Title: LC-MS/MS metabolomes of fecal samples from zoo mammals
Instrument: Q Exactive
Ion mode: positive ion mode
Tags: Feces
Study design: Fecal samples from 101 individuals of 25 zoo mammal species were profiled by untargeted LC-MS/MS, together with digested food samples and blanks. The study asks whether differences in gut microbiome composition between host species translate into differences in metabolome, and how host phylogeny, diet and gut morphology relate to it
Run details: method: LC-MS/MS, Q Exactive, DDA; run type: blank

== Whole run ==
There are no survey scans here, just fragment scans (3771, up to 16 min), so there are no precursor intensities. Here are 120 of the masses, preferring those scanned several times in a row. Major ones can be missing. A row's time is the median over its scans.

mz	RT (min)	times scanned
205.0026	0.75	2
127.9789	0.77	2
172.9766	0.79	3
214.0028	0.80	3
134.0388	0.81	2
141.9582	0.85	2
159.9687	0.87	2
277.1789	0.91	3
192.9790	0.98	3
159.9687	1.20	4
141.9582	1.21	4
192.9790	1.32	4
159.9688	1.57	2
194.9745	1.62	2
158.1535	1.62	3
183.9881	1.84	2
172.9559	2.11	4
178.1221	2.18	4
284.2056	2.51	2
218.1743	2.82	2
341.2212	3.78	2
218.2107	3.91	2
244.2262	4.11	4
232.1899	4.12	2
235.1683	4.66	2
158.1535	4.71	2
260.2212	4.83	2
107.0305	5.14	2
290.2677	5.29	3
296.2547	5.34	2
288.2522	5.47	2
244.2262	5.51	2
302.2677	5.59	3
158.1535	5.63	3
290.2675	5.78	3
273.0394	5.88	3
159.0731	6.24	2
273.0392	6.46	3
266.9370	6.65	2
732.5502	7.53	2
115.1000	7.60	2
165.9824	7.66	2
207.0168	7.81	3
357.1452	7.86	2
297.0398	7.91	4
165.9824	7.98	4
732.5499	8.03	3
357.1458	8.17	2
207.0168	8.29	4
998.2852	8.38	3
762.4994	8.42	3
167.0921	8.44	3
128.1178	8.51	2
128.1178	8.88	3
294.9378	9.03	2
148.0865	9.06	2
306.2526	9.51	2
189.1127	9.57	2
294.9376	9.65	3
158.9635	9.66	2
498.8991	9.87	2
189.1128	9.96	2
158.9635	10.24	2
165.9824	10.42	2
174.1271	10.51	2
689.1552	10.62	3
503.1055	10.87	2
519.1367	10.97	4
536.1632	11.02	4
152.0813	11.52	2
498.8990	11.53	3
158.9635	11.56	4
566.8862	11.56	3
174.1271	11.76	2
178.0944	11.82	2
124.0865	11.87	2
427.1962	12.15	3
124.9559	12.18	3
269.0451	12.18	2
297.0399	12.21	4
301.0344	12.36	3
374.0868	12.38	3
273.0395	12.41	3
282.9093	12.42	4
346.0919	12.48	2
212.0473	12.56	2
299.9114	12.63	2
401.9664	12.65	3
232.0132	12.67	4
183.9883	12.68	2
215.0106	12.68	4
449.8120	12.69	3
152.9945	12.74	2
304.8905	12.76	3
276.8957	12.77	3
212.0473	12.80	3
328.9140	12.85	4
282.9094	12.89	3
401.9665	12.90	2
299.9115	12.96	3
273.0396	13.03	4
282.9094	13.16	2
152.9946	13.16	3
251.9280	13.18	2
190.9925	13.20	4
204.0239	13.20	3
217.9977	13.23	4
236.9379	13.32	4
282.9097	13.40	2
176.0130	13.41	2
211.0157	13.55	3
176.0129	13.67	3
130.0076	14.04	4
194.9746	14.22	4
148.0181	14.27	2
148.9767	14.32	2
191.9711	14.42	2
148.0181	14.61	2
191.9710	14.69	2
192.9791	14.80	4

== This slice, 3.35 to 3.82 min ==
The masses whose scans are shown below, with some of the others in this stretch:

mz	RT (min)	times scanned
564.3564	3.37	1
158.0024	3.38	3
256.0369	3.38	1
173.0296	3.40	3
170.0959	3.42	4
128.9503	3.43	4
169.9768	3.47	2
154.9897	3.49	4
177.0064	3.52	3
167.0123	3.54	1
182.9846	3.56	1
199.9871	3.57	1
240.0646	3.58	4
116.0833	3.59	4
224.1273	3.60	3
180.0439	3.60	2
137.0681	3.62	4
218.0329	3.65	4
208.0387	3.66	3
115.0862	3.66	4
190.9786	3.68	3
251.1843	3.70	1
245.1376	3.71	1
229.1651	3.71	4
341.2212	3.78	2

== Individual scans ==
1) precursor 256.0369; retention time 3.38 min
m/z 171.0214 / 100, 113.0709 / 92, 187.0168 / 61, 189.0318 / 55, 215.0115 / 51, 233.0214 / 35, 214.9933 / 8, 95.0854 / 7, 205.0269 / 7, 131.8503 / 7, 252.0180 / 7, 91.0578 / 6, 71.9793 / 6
Small ions: 113.0709 C5H9N2O+.

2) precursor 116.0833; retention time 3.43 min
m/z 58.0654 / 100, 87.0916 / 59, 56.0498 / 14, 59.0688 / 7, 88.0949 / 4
Small ions: 58.0654 C3H8N+, 56.0498 C3H6N+.

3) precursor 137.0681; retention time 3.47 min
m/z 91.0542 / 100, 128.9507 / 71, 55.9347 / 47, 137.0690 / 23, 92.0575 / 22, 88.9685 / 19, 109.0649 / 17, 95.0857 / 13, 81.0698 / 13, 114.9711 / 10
Unknown.

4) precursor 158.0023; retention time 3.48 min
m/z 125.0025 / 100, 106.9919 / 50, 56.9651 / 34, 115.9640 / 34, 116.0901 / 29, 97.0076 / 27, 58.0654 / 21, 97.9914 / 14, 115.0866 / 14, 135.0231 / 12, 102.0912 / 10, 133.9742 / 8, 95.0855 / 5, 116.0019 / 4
Reads as calcium adduct ion (CaC6H4N3+). Estimated probability 0.63.

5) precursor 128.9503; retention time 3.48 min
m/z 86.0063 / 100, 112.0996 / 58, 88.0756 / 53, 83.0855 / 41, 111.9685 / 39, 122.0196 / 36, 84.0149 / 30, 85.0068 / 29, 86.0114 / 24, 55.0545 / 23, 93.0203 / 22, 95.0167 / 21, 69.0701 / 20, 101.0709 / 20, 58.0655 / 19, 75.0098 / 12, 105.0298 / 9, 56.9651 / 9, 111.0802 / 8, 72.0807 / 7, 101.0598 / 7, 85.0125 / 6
Reads as inorganic or metal-containing ion. This scan alone may not settle the call. Estimated probability 0.78.

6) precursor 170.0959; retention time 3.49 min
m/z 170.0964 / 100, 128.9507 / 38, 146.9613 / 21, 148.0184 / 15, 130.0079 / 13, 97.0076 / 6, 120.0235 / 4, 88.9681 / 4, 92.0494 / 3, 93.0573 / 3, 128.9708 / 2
Tentative composition C12H12N+.

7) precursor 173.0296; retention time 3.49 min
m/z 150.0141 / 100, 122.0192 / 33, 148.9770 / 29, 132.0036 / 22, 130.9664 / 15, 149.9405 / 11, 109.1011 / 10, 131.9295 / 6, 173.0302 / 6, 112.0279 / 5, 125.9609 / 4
Reads as inorganic or metal-containing ion. This scan alone may not settle the call. Estimated probability 0.78.

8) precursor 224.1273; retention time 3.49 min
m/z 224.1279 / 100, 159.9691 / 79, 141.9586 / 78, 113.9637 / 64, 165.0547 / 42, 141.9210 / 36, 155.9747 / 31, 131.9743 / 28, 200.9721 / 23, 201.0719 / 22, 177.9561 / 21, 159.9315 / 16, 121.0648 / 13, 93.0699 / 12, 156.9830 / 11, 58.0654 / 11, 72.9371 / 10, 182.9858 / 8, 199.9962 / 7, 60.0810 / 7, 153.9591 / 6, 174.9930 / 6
Composition C12H18NO3+; not identified further. This scan alone may not settle the call. Some main peaks are unassigned, so the spectrum may be mixed.

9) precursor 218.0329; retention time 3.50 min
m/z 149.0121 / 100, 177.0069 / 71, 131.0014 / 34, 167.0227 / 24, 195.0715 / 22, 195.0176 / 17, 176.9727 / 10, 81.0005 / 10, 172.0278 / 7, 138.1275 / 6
Reads as metal adduct ion. This scan alone may not settle the call. Estimated probability 0.82.

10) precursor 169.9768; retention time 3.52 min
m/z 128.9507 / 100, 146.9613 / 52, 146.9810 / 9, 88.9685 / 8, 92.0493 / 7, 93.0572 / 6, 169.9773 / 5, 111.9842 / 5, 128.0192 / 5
Reads as inorganic or metal-containing ion. Estimated probability 0.80.

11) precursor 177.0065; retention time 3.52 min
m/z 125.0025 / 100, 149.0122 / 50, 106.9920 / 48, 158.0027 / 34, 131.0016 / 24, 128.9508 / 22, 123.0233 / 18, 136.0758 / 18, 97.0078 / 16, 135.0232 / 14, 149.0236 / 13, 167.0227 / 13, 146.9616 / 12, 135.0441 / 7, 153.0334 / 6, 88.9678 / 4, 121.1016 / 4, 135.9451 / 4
Reads as calcium adduct ion (CaC5H8NO2Na+). Estimated probability 0.79.

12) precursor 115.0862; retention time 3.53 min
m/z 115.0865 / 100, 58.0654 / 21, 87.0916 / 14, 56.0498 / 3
Fragments: 87.0916 C4H11N2+, 58.0654 C3H8N+. Tentatively 1,3-Dimethyl-2-imidazolidinone, CN1CCN(C)C1=O (C5H10N2O, [M+H]+). Estimated probability 0.68.
Structure candidates for C5H10N2O [M+H]+, most likely first:
- 1,3-Dimethyl-2-imidazolidinone, CN1CCN(C)C1=O: 68%
- 1-methylpiperazin-2-one, CN1CCNCC1=O: 7%
- something else: 25%

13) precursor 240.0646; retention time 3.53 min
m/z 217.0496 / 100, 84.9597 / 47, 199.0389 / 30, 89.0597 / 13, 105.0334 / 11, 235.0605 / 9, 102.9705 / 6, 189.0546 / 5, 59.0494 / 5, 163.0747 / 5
Reads as calcium adduct ion (CaC8H14N3O3+). Estimated probability 0.84.

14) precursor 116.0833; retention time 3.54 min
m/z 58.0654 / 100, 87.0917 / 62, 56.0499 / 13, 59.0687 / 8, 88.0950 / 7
Small ions: 58.0654 C3H8N+, 56.0499 C3H6N+.

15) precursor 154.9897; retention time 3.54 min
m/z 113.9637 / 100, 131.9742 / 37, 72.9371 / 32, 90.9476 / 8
Reads as inorganic or metal-containing ion. Estimated probability 0.80.

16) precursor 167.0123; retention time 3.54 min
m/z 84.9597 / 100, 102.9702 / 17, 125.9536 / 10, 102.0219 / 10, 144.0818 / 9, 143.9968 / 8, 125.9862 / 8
Reads as calcium adduct ion (CaC5H7N2O2+). Estimated probability 0.60.

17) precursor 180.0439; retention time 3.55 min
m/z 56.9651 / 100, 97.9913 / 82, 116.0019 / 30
Reads as calcium adduct ion (CaC6H10N3O+). Estimated probability 0.94.

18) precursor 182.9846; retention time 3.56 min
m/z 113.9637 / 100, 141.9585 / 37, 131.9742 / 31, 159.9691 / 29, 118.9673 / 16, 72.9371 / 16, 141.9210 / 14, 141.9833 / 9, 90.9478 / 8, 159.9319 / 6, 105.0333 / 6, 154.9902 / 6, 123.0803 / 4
Reads as inorganic or metal-containing ion. Estimated probability 0.80.

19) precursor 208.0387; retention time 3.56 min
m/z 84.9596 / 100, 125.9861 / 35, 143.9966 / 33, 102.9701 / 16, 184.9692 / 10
Reads as calcium adduct ion (CaC7H10N3O2+). Estimated probability 0.80.

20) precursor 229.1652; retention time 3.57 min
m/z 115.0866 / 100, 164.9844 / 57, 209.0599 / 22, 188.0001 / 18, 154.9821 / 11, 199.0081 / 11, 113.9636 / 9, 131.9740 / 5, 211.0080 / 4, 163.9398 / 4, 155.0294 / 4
Tentative composition C10H21N4O2+. This spectrum alone may not be enough to confirm it.

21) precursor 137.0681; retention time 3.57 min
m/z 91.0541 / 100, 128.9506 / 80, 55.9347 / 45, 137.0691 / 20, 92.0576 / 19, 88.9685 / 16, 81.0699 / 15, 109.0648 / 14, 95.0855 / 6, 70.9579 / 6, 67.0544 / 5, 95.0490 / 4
Small ions: 67.0544 C5H7+.

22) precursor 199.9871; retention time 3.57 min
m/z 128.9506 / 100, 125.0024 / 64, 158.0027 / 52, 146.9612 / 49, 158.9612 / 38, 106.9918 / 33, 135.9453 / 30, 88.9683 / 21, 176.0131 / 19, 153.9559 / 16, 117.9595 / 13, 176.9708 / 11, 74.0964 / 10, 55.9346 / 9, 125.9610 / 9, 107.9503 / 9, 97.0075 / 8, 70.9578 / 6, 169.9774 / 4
Reads as iron adduct ion (FeC5H8N2O3+). Estimated probability 0.95.

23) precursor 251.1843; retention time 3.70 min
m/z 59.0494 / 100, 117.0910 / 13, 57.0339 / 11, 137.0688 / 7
Fragment formulas: 117.0910 C6H13O2+, 59.0494 C3H7O+, 57.0339 C3H5O+. Tentatively Tetrapropylene glycol, CC(O)COC(C)COC(C)COC(C)CO (C12H26O5, [M+H]+). Estimated probability 0.53.
Structure candidates for C12H26O5 [M+H]+, most likely first:
- Tetrapropylene glycol, CC(O)COC(C)COC(C)COC(C)CO: 53%
- CC(O)COCC(C)OC(C)COCC(C)O: 7%
- 1-[2-[2-(2-hydroxypropoxy)propoxy]propoxy]propan-2-ol, CC(O)COCC(C)OCC(C)OCC(C)O: 6%
- 3-[3-[3-(3-hydroxypropoxy)propoxy]propoxy]propan-1-ol, OCCCOCCCOCCCOCCCO: 4%
- something else: 30%

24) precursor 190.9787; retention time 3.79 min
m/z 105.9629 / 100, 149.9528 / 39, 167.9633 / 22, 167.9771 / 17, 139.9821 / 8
Reads as inorganic or metal-containing ion. Estimated probability 0.80.

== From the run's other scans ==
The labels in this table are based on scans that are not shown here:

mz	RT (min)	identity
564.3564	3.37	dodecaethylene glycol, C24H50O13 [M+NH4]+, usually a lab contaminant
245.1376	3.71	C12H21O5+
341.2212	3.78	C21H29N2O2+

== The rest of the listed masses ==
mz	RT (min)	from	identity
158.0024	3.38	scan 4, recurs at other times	probably a calcium adduct ion (perhaps background, or a peak's tail)
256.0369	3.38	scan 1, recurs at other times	not assigned (perhaps background, or a peak's tail)
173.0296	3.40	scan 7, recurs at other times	probably an inorganic or metal-containing ion (perhaps background, or a peak's tail)
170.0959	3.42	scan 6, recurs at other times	tentatively C12H12N+ (perhaps background, or a peak's tail)
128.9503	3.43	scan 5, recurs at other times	probably an inorganic or metal-containing ion (perhaps background, or a peak's tail)
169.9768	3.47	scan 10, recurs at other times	probably an inorganic or metal-containing ion (perhaps background, or a peak's tail)
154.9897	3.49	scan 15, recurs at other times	probably an inorganic or metal-containing ion (perhaps background, or a peak's tail)
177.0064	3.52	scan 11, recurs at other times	probably a calcium adduct ion (perhaps background, or a peak's tail)
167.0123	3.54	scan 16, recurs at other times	probably a calcium adduct ion (perhaps background, or a peak's tail)
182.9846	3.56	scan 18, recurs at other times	probably an inorganic or metal-containing ion (perhaps background, or a peak's tail)
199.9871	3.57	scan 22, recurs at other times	probably an iron adduct ion (perhaps background, or a peak's tail)
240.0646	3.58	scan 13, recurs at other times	probably a calcium adduct ion (perhaps background, or a peak's tail)
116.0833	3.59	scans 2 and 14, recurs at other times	not assigned (perhaps background, or a peak's tail)
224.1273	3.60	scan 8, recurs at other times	probably C12H18NO3+ (the spectrum may be mixed) (perhaps background, or a peak's tail)
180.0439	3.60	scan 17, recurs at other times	probably a calcium adduct ion (perhaps background, or a peak's tail)
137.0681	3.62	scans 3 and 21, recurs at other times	not assigned (perhaps background, or a peak's tail)
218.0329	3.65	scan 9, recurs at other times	probably a metal adduct ion (perhaps background, or a peak's tail)
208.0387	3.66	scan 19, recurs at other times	probably a calcium adduct ion (perhaps background, or a peak's tail)
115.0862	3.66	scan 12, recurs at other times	tentatively 1,3-Dimethyl-2-imidazolidinone, C5H10N2O [M+H]+ (perhaps background, or a peak's tail)
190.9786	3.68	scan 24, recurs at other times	probably an inorganic or metal-containing ion (perhaps background, or a peak's tail)
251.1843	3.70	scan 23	tentatively Tetrapropylene glycol, C12H26O5 [M+H]+, usually a lab contaminant
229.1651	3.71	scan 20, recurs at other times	tentatively C10H21N4O2+ (perhaps background, or a peak's tail)